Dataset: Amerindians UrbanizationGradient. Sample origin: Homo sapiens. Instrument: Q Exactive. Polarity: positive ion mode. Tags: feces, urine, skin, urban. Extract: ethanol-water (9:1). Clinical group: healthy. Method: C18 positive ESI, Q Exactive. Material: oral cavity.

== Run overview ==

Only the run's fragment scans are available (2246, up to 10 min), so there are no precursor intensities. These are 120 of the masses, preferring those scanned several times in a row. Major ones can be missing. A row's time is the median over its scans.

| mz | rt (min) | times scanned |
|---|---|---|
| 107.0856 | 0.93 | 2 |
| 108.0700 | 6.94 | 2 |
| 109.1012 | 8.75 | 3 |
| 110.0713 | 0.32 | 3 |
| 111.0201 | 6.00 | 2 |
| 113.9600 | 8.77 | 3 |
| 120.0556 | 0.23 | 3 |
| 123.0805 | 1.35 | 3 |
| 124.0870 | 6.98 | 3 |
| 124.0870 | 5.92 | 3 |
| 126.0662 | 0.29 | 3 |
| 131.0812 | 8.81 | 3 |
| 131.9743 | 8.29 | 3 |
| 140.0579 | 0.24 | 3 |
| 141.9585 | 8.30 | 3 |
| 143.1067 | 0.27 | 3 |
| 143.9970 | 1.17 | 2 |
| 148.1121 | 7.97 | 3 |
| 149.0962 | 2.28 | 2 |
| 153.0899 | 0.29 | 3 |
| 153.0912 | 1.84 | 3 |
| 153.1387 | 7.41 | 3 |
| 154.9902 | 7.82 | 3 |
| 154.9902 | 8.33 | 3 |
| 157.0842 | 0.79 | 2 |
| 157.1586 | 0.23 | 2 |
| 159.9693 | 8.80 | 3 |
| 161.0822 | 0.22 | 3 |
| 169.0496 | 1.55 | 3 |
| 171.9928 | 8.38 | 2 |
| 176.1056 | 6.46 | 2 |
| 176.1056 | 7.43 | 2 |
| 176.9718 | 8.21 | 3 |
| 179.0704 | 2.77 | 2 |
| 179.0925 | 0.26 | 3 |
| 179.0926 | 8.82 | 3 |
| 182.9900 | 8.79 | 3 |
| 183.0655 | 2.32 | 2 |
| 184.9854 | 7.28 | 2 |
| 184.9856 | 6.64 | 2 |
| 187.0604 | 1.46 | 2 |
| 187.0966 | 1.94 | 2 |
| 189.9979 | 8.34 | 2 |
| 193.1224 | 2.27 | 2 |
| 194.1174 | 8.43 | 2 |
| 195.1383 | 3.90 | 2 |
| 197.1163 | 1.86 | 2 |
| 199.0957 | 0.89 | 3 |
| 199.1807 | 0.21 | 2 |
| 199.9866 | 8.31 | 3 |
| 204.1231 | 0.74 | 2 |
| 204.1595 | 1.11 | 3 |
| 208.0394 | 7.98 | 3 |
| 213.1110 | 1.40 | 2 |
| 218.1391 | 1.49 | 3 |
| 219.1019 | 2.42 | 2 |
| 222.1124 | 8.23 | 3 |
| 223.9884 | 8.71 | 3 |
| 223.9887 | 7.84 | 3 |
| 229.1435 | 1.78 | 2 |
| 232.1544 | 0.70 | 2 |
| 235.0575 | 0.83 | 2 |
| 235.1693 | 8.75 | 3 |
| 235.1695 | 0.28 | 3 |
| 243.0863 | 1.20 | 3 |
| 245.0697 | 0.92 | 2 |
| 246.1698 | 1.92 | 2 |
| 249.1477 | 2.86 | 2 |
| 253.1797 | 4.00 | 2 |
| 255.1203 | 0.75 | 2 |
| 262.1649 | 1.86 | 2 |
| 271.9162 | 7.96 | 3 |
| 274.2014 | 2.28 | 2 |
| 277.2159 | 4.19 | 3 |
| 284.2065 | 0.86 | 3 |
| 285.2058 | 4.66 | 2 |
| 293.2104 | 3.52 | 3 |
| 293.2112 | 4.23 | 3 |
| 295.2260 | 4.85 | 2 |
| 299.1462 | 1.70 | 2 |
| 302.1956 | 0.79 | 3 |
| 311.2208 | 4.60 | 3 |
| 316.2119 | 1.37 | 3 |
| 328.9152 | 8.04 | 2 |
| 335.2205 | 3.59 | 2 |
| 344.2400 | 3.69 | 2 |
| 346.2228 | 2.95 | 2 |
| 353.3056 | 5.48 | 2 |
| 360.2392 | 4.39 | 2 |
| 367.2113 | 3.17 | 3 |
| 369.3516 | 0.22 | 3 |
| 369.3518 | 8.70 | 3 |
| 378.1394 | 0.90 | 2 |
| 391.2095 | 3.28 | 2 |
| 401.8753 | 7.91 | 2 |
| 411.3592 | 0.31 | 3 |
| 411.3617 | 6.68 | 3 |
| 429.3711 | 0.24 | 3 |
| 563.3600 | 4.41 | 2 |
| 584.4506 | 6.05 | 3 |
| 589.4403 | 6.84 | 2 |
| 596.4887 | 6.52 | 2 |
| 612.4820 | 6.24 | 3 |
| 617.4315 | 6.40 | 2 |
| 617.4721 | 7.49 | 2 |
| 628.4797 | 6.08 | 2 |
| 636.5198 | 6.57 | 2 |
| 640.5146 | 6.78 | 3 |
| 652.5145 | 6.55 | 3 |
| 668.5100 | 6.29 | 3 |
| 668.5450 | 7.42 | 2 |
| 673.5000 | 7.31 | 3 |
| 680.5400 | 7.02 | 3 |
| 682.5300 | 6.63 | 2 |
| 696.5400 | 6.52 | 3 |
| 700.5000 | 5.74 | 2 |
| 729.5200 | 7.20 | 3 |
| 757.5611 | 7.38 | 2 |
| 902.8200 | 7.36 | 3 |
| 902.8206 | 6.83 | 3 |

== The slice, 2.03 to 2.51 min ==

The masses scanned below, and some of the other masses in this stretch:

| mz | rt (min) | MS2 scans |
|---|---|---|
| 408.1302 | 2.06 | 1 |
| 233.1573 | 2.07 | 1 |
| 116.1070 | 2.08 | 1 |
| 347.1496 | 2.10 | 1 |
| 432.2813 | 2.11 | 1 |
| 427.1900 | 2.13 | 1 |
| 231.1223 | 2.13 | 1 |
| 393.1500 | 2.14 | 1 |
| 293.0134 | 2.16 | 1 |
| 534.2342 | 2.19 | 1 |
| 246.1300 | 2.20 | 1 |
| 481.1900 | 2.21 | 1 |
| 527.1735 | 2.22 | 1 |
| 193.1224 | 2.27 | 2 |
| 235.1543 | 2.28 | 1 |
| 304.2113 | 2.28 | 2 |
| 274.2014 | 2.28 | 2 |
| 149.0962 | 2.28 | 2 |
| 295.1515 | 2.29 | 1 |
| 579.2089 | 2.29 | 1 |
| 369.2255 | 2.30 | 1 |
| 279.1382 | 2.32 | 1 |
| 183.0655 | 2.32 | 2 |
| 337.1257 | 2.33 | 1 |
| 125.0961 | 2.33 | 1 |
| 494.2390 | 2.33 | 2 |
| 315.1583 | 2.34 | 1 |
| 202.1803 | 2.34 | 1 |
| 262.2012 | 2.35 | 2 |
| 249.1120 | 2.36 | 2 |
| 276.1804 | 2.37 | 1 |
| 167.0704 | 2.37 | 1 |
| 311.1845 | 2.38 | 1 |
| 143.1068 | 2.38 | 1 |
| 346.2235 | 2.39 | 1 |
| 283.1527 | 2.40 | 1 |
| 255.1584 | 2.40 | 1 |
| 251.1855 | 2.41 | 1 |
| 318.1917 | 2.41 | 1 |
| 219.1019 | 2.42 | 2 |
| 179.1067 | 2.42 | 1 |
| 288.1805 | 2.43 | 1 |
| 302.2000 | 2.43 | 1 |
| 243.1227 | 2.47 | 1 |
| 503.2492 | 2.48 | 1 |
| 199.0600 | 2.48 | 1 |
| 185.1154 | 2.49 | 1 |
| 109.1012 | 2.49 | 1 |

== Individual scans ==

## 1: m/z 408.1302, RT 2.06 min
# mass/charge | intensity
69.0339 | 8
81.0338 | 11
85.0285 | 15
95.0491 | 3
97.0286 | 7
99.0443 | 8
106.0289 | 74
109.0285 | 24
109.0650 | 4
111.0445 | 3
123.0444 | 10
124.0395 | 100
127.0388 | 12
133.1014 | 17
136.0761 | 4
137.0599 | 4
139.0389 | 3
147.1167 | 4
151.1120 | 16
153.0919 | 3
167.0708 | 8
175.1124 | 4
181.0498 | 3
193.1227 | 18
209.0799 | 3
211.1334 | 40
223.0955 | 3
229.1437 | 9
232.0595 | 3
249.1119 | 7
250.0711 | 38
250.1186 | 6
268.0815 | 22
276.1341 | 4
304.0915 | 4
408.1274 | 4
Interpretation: Ion C19H22NO9+, likely [M+H]+ of C19H21NO9; structure open.
Assigned peaks: m/z 69.0339 C4H5O+; m/z 81.0338 C5H5O+; m/z 85.0285 C4H5O2+; m/z 97.0286 C5H5O2+; m/z 99.0443 C5H7O2+; m/z 106.0289 C6H4NO+; m/z 109.0285 C6H5O2+; m/z 123.0444 C7H7O2+; m/z 124.0395 C6H6NO2+; m/z 127.0388 C6H7O3+; m/z 151.1120 C10H15O+; m/z 167.0708 C9H11O3+; m/z 193.1227 C12H17O2+; m/z 249.1119 C14H17O4+; m/z 250.0711 C12H12NO5+; m/z 268.0815 C12H14NO6+; m/z 408.1274 precursor

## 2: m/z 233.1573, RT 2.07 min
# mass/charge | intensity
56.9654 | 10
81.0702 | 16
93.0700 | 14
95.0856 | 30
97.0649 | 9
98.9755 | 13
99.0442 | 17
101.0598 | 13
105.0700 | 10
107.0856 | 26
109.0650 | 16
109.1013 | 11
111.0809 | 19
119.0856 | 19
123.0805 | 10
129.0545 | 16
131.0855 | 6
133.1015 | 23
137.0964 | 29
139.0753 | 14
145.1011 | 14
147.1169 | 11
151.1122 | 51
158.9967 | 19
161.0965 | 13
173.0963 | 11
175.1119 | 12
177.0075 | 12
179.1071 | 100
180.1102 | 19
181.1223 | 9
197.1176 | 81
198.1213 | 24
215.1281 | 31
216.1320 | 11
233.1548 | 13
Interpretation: Ion C11H22NO4+, likely [M+NH4]+ of C11H18O4; structure open. What was isolated is the M+1 isotope of that ion.

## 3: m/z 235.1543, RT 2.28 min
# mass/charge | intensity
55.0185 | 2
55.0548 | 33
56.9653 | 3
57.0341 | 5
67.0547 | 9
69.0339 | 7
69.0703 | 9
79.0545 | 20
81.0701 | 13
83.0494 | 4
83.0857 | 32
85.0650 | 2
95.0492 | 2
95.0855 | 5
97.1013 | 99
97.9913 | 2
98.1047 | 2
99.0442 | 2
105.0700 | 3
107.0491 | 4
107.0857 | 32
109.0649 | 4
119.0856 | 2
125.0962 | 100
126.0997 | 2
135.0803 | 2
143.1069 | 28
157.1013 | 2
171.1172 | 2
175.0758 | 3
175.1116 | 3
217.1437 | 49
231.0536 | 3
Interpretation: A weak lead: MG 8:0;O, C11H22O5, [M+H]+.
Assigned peaks: m/z 55.0548 C4H7+; m/z 57.0341 C3H5O+; m/z 67.0547 C5H7+; m/z 69.0339 C4H5O+; m/z 69.0703 C5H9+; m/z 79.0545 C6H7+; m/z 81.0701 C6H9+; m/z 83.0857 C6H11+; m/z 95.0855 C7H11+; m/z 97.1013 C7H13+; m/z 107.0857 C8H11+; m/z 109.0649 C7H9O+; m/z 143.1069 C8H15O2+ (C3H8O3 lost); m/z 217.1437 C11H21O4+ (H2O lost)

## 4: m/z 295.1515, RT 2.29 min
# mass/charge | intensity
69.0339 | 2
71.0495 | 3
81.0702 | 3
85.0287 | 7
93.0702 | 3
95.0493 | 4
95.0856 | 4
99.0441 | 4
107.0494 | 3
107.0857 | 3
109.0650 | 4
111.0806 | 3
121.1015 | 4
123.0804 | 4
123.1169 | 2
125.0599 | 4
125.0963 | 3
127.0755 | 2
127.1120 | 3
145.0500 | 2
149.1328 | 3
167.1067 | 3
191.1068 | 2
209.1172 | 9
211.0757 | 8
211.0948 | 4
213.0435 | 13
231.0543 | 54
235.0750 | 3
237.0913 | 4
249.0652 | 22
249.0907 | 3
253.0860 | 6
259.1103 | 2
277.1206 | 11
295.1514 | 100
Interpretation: Best ion formula, uncertain: C14H24NaO5+. A better scan would help confirm this.

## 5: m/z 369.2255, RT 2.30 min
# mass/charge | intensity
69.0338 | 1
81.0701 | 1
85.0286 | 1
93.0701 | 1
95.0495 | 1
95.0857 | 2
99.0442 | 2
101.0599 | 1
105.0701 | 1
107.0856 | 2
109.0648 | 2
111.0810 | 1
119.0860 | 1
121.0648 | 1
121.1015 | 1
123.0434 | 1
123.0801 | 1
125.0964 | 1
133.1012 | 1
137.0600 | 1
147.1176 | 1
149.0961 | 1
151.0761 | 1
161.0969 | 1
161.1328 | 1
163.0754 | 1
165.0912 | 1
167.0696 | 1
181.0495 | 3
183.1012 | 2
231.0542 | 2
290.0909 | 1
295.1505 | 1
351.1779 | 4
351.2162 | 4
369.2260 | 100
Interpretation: Ion C18H34NaO6+, likely [M+Na]+ of C18H34O6; structure open. A better scan would help confirm this.
Assigned peaks: m/z 69.0338 C4H5O+; m/z 81.0701 C6H9+; m/z 85.0286 C4H5O2+; m/z 93.0701 C7H9+; m/z 95.0495 C6H7O+; m/z 95.0857 C7H11+; m/z 99.0442 C5H7O2+; m/z 101.0599 C5H9O2+; m/z 105.0701 C8H9+; m/z 107.0856 C8H11+; m/z 109.0648 C7H9O+; m/z 111.0810 C7H11O+; m/z 119.0860 C9H11+; m/z 121.0648 C8H9O+; m/z 123.0434 C7H7O2+; m/z 137.0600 C8H9O2+; m/z 147.1176 C11H15+; m/z 149.0961 C10H13O+; m/z 151.0761 C9H11O2+; m/z 161.0969 C11H13O+; m/z 161.1328 C12H17+; m/z 163.0754 C10H11O2+; m/z 165.0912 C10H13O2+; m/z 167.0696 C9H11O3+; m/z 183.1012 C10H15O3+; m/z 295.1505 C14H24NaO5+ (C4H10O lost); m/z 351.2162 C18H32NaO5+ (H2O lost); m/z 369.2260 precursor

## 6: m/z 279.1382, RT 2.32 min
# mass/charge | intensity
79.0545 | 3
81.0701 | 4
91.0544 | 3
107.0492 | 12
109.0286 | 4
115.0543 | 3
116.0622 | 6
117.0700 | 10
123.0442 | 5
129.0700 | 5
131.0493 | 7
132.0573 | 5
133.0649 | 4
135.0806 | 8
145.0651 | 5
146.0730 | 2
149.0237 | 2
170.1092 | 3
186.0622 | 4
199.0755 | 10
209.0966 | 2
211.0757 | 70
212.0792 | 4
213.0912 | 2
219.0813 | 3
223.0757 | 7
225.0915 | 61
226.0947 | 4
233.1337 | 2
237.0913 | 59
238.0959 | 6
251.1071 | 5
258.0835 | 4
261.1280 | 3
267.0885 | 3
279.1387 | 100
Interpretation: Ion formula C19H19O2+; adduct and structure open.
Assigned peaks: m/z 79.0545 C6H7+; m/z 81.0701 C6H9+; m/z 107.0492 C7H7O+; m/z 109.0286 C6H5O2+; m/z 115.0543 C9H7+; m/z 117.0700 C9H9+; m/z 123.0442 C7H7O2+; m/z 129.0700 C10H9+; m/z 131.0493 C9H7O+; m/z 133.0649 C9H9O+; m/z 145.0651 C10H9O+; m/z 199.0755 C13H11O2+ (C6H8 lost); m/z 211.0757 C14H11O2+ (C5H8 lost); m/z 223.0757 C15H11O2+ (C4H8 lost); m/z 225.0915 C15H13O2+ (C4H6 lost); m/z 237.0913 C16H13O2+ (C3H6 lost); m/z 251.1071 C17H15O2+ (C2H4 lost); m/z 261.1280 C19H17O+ (H2O lost); m/z 279.1387 precursor

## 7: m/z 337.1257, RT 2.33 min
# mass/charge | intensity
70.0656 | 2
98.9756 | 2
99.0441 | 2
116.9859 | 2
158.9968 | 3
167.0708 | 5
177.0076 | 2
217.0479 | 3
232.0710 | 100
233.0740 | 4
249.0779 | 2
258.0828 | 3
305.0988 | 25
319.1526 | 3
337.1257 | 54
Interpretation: Ion C15H22NaO7+, likely [M+Na]+ of C15H22O7; structure open.
Chance of each structure for C15H22O7 [M+Na]+: COc1cc(C=CCO)cc(OC)c1OC(CO)C(O)CO (in silico), p=18%; something else, p=82%
Assigned peaks: m/z 167.0708 C9H11O3+; m/z 232.0710 C11H13NaO4+•; m/z 305.0988 C14H18NaO6+ (CH4O lost); m/z 337.1257 precursor

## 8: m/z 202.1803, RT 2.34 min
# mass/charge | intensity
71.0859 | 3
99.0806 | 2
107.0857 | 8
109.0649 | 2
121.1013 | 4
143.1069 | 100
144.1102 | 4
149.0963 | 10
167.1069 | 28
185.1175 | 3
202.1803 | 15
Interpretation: [M]+ of C11H24NO2, probably Hexanoylcholine, CCCCCC(=O)OCC[N+](C)(C)C.
Chance of each structure for C11H24NO2 [M]+: Hexanoylcholine, CCCCCC(=O)OCC[N+](C)(C)C, p=72%; something else, p=28%
Assigned peaks: m/z 107.0857 C8H11+; m/z 143.1069 C8H15O2+ from *CCOC(=O)CCCCC; m/z 202.1803 precursor

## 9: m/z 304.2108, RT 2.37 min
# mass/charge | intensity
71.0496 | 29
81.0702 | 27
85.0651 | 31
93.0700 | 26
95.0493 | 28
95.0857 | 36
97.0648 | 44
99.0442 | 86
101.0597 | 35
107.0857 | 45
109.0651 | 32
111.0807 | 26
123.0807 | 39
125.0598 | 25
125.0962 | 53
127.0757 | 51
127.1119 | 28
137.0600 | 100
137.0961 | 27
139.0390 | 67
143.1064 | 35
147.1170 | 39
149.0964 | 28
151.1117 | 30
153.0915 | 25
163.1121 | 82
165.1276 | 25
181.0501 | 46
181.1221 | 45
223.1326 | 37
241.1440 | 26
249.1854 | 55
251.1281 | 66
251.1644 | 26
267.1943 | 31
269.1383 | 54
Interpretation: Best ion formula, uncertain: C15H30NO5+. A better scan would help confirm this.
Assigned peaks: m/z 71.0496 C4H7O+; m/z 81.0702 C6H9+; m/z 85.0651 C5H9O+; m/z 93.0700 C7H9+; m/z 95.0493 C6H7O+; m/z 95.0857 C7H11+; m/z 97.0648 C6H9O+; m/z 99.0442 C5H7O2+; m/z 101.0597 C5H9O2+; m/z 107.0857 C8H11+; m/z 109.0651 C7H9O+; m/z 111.0807 C7H11O+; m/z 125.0598 C7H9O2+; m/z 127.0757 C7H11O2+; m/z 127.1119 C8H15O+; m/z 137.0600 C8H9O2+; m/z 137.0961 C9H13O+; m/z 139.0390 C7H7O3+; m/z 143.1064 C8H15O2+; m/z 147.1170 C11H15+; m/z 149.0964 C10H13O+; m/z 151.1117 C10H15O+; m/z 153.0915 C9H13O2+; m/z 163.1121 C11H15O+; m/z 165.1276 C11H17O+; m/z 223.1326 C13H19O3+; m/z 241.1440 C13H21O4+; m/z 251.1644 C15H23O3+ (2 H2O + NH3 lost)

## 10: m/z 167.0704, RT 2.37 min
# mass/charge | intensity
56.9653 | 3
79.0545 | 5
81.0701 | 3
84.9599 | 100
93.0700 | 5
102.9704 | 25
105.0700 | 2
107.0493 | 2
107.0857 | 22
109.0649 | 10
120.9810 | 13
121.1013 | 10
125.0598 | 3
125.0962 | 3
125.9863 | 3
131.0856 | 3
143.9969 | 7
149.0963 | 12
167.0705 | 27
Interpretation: Ion C9H11O3+, likely [M+H]+ of C9H10O3; structure open. Much of the strong signal is not assigned to this ion.

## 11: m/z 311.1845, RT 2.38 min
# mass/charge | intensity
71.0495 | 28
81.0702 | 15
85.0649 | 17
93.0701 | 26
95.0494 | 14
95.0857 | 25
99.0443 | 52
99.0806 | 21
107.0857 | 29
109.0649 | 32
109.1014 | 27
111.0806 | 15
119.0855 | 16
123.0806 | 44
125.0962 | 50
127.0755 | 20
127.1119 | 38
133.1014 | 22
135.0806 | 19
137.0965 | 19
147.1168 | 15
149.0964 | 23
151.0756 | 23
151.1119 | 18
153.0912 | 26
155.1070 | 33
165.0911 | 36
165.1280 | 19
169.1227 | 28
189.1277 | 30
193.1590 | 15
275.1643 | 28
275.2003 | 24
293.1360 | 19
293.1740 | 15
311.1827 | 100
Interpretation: Mass differences fit H2O to 293.1740, 2 H2O to 275.1643, C6H10O4 to 165.1280. Formula candidates: C17H27O5+, score 0.88. If C17H27O5+: fragments: 293.1740 C17H25O4+, 275.1643 C17H23O3+, 193.1590 C13H21O+, 189.1277 C13H17O+, 169.1227 C10H17O2+, 165.1280 C11H17O+, 165.0911 C10H13O2+, 155.1070 C9H15O2+, 153.0912 C9H13O2+, 151.1119 C10H15O+, 151.0756 C9H11O2+, 149.0964 C10H13O+, 147.1168 C11H15+, 137.0965 C9H13O+, 127.1119 C8H15O+, 127.0755 C7H11O2+, 119.0855 C9H11+, 111.0806 C7H11O+, 109.1014 C8H13+, 109.0649 C7H9O+, 107.0857 C8H11+, 99.0806 C6H11O+, 99.0443 C5H7O2+, 95.0857 C7H11+, 95.0494 C6H7O+, 93.0701 C7H9+, 85.0649 C5H9O+, 81.0702 C6H9+, 71.0495 C4H7O+. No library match.

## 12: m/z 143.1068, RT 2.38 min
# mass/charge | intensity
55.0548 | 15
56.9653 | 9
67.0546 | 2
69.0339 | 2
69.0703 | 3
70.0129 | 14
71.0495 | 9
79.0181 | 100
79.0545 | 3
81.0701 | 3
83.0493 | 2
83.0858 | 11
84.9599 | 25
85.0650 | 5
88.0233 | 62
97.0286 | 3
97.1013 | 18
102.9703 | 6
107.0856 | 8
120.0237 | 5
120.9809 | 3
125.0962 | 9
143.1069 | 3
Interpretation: Ion C8H15O2+, likely [M+H]+ of C8H14O2; structure open. Much of the strong signal is not assigned to this ion.

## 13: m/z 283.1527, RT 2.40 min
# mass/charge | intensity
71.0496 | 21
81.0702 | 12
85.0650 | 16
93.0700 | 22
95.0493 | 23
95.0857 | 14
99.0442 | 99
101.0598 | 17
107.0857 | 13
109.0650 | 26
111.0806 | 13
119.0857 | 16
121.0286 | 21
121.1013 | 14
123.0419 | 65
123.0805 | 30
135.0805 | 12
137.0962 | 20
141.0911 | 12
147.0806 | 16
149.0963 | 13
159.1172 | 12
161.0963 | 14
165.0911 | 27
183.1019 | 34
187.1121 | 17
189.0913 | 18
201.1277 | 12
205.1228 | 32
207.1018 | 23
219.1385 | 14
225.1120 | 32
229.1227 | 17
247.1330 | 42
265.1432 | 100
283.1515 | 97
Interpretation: Mass differences fit H2O to 265.1432, 2 H2O to 247.1330. By mass alone: 159.1172 C12H15+, 119.0857 C9H11+, 109.0650 C7H9O+, 107.0857 C8H11+, 99.0442 C5H7O2+, 95.0857 C7H11+, 95.0493 C6H7O+, 93.0700 C7H9+, 85.0650 C5H9O+, 81.0702 C6H9+, 71.0496 C4H7O+. Formula: undetermined. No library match.

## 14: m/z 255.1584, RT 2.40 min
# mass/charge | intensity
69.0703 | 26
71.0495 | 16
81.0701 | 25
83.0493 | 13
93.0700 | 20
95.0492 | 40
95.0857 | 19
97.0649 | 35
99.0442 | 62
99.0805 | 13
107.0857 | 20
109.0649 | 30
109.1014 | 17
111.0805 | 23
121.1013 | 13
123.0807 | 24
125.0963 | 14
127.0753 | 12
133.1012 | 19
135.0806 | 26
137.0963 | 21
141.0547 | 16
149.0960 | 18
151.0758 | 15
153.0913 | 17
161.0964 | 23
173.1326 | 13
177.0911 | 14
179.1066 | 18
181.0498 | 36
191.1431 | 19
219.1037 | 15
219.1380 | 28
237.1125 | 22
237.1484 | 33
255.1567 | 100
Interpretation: Mass differences fit H2O to 237.1484, 2 H2O to 219.1380, CH2O2 + H2O to 191.1431, C6H10O4 to 109.1014. By mass alone: 137.0963 C9H13O+, 109.1014 C8H13+, 107.0857 C8H11+, 99.0442 C5H7O2+, 97.0649 C6H9O+, 95.0857 C7H11+, 93.0700 C7H9+, 83.0493 C5H7O+, 81.0701 C6H9+, 71.0495 C4H7O+, 69.0703 C5H9+. Formula: undetermined. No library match.

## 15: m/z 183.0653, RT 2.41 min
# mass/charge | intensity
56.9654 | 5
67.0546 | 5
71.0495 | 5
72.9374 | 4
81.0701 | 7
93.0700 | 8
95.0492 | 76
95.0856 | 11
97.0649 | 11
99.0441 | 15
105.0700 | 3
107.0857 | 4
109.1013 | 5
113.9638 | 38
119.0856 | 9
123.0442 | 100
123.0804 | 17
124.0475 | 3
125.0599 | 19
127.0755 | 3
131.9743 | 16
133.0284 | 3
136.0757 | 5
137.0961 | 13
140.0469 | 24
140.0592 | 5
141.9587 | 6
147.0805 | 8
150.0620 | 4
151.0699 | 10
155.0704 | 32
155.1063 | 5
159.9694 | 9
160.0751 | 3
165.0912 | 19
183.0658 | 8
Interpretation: [M+H]+ of C9H10O4; a weak lead is Syringaldehyde, COc1cc(C=O)cc(OC)c1O or something close to it. Class: Phenols.
Chance of each structure for C9H10O4 [M+H]+: Syringaldehyde, COc1cc(C=O)cc(OC)c1O, p=10%; something else, p=90%
Assigned peaks: m/z 67.0546 C5H7+; m/z 71.0495 C4H7O+; m/z 81.0701 C6H9+; m/z 93.0700 C7H9+ (C2H2O4 lost); m/z 95.0492 C6H7O+ (C3H4O3 lost); m/z 95.0856 C7H11+ (C2O4 lost); m/z 97.0649 C6H9O+ (C3H2O3 lost); m/z 99.0441 C5H7O2+ (C4H4O2 lost); m/z 123.0442 C7H7O2+ (C2H4O2 lost); m/z 125.0599 C7H9O2+ (C2H2O2 lost); m/z 140.0469 C7H8O3+•; m/z 155.0704 C8H11O3+ (CO lost); m/z 183.0658 precursor

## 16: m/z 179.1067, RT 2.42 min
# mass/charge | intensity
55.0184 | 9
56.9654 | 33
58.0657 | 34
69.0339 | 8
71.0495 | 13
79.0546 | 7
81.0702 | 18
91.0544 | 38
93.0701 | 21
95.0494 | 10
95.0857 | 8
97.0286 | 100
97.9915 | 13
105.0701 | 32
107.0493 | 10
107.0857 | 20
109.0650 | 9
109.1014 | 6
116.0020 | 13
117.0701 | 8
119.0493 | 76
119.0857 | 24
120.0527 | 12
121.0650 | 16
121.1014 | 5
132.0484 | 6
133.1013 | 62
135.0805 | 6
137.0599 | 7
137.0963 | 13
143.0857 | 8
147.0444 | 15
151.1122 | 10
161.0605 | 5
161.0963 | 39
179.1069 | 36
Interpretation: Ion C11H15O2+, likely [M+H]+ of C11H14O2; structure open.
Assigned peaks: m/z 55.0184 C3H3O+; m/z 69.0339 C4H5O+; m/z 71.0495 C4H7O+; m/z 79.0546 C6H7+; m/z 81.0702 C6H9+ (C5H6O2 lost); m/z 91.0544 C7H7+ (C4H8O2 lost); m/z 93.0701 C7H9+ (C4H6O2 lost); m/z 95.0494 C6H7O+ (C5H8O lost); m/z 95.0857 C7H11+ (C4H4O2 lost); m/z 97.0286 C5H5O2+ (C6H10 lost); m/z 105.0701 C8H9+ (C3H6O2 lost); m/z 107.0493 C7H7O+ (C4H8O lost); m/z 107.0857 C8H11+ (C3H4O2 lost); m/z 109.0650 C7H9O+ (C4H6O lost); m/z 109.1014 C8H13+ (C3H2O2 lost); m/z 117.0701 C9H9+ (C2H6O2 lost); m/z 119.0493 C8H7O+ (C3H8O lost); m/z 119.0857 C9H11+ (C2H4O2 lost); m/z 121.0650 C8H9O+ (C3H6O lost); m/z 137.0599 C8H9O2+ (C3H6 lost); m/z 137.0963 C9H13O+ (C2H2O lost); m/z 143.0857 C11H11+ (2 H2O lost); m/z 151.1122 C10H15O+ (CO lost); m/z 161.0963 C11H13O+ (H2O lost); m/z 179.1069 precursor

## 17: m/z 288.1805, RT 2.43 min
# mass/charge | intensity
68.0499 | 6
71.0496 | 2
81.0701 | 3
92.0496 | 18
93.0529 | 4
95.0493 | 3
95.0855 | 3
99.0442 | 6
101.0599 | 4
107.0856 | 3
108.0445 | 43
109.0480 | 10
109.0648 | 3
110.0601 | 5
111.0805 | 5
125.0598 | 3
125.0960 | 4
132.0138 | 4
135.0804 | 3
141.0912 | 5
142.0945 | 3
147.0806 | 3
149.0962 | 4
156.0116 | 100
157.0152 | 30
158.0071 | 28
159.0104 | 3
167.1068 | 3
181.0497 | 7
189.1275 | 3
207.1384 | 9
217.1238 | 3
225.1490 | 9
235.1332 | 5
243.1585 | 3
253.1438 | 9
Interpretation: Best ion formula, uncertain: C14H26NO5+. A better scan would help confirm this.

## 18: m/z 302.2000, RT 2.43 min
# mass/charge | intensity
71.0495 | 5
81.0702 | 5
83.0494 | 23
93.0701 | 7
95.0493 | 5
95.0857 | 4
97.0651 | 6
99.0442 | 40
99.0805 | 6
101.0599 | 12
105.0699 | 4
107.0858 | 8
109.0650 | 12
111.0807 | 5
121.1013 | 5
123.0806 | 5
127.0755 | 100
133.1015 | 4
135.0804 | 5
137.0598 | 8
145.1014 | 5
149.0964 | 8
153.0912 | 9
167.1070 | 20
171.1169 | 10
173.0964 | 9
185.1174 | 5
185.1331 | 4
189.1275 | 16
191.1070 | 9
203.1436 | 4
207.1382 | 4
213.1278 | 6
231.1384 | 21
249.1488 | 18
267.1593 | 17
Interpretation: By mass alone: 109.0650 C7H9O+, 107.0858 C8H11+, 101.0599 C5H9O2+, 99.0442 C5H7O2+, 97.0651 C6H9O+, 93.0701 C7H9+, 83.0494 C5H7O+. Formula: undetermined. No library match.

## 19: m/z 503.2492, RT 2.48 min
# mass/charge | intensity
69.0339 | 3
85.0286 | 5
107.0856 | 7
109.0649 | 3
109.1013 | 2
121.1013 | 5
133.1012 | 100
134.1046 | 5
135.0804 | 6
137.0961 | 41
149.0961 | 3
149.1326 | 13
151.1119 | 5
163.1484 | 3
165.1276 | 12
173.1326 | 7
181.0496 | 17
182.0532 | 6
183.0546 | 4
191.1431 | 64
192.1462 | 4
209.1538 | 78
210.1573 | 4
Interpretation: Ion formula C24H39O11+; adduct and structure open. Class: Fatty Acyls.
Assigned peaks: m/z 85.0286 C4H5O2+; m/z 107.0856 C8H11+; m/z 137.0961 C9H13O+; m/z 149.1326 C11H17+; m/z 151.1119 C10H15O+; m/z 165.1276 C11H17O+; m/z 173.1326 C13H17+; m/z 181.0496 C9H9O4+; m/z 191.1431 C13H19O+; m/z 209.1538 C13H21O2+

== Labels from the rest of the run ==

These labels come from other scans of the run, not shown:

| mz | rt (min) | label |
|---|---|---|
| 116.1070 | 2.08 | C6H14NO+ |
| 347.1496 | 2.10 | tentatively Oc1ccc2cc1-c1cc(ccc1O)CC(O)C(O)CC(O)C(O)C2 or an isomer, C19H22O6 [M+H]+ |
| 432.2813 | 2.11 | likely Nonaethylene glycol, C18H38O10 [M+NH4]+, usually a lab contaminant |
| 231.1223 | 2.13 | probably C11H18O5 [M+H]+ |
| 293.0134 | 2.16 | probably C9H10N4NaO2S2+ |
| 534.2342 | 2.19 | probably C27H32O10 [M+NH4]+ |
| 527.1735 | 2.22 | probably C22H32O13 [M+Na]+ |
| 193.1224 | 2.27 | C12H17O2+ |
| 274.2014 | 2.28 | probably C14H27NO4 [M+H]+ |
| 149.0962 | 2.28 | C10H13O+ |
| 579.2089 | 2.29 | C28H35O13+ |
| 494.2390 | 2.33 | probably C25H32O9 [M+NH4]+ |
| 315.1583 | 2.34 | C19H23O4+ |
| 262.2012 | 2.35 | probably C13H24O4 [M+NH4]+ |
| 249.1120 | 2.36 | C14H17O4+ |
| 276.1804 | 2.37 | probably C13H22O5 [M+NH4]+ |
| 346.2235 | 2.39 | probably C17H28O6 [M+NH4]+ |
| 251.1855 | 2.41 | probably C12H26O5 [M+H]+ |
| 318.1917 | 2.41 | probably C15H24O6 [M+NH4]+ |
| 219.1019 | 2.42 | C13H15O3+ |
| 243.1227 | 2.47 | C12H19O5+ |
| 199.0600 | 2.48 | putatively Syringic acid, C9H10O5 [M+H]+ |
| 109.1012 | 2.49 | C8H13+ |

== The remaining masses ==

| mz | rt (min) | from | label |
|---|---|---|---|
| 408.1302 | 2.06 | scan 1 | probably C19H21NO9 [M+H]+ |
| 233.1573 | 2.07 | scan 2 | perhaps an isotope peak of C11H22NO4+ |
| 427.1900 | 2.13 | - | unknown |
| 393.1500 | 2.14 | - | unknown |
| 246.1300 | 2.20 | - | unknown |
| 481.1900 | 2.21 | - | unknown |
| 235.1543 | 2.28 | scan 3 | tentatively MG 8:0;O, C11H22O5 [M+H]+ |
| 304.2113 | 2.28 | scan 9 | tentatively C15H30NO5+ |
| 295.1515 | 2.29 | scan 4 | tentatively C14H24NaO5+ |
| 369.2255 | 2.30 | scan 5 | probably C18H34O6 [M+Na]+ |
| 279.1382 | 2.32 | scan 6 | C19H19O2+ |
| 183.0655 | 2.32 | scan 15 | tentatively Syringaldehyde or an isomer, C9H10O4 [M+H]+ |
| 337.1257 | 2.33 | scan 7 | probably C15H22O7 [M+Na]+ |
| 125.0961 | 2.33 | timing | probably [M+H-H2O]+ of the molecule that gives 143.1068 (C8H14O2) |
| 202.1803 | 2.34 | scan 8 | likely Hexanoylcholine, C11H24NO2 [M]+ |
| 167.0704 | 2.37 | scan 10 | probably C9H10O3 [M+H]+ (the spectrum may be mixed) |
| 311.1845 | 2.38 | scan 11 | unknown |
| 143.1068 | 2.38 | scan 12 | probably C8H14O2 [M+H]+ (the spectrum may be mixed) |
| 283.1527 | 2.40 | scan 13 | unknown |
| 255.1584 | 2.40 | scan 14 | unknown |
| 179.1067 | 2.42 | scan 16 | probably C11H14O2 [M+H]+ |
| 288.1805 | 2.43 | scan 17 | tentatively C14H26NO5+ |
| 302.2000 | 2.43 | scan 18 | unknown |
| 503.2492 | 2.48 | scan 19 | C24H39O11+ |
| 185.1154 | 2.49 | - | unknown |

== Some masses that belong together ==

- At 2.38 min, 2 masses probably come from one molecule, C8H14O2: 143.1068 [M+H]+ and 125.0961 [M+H-H2O]+.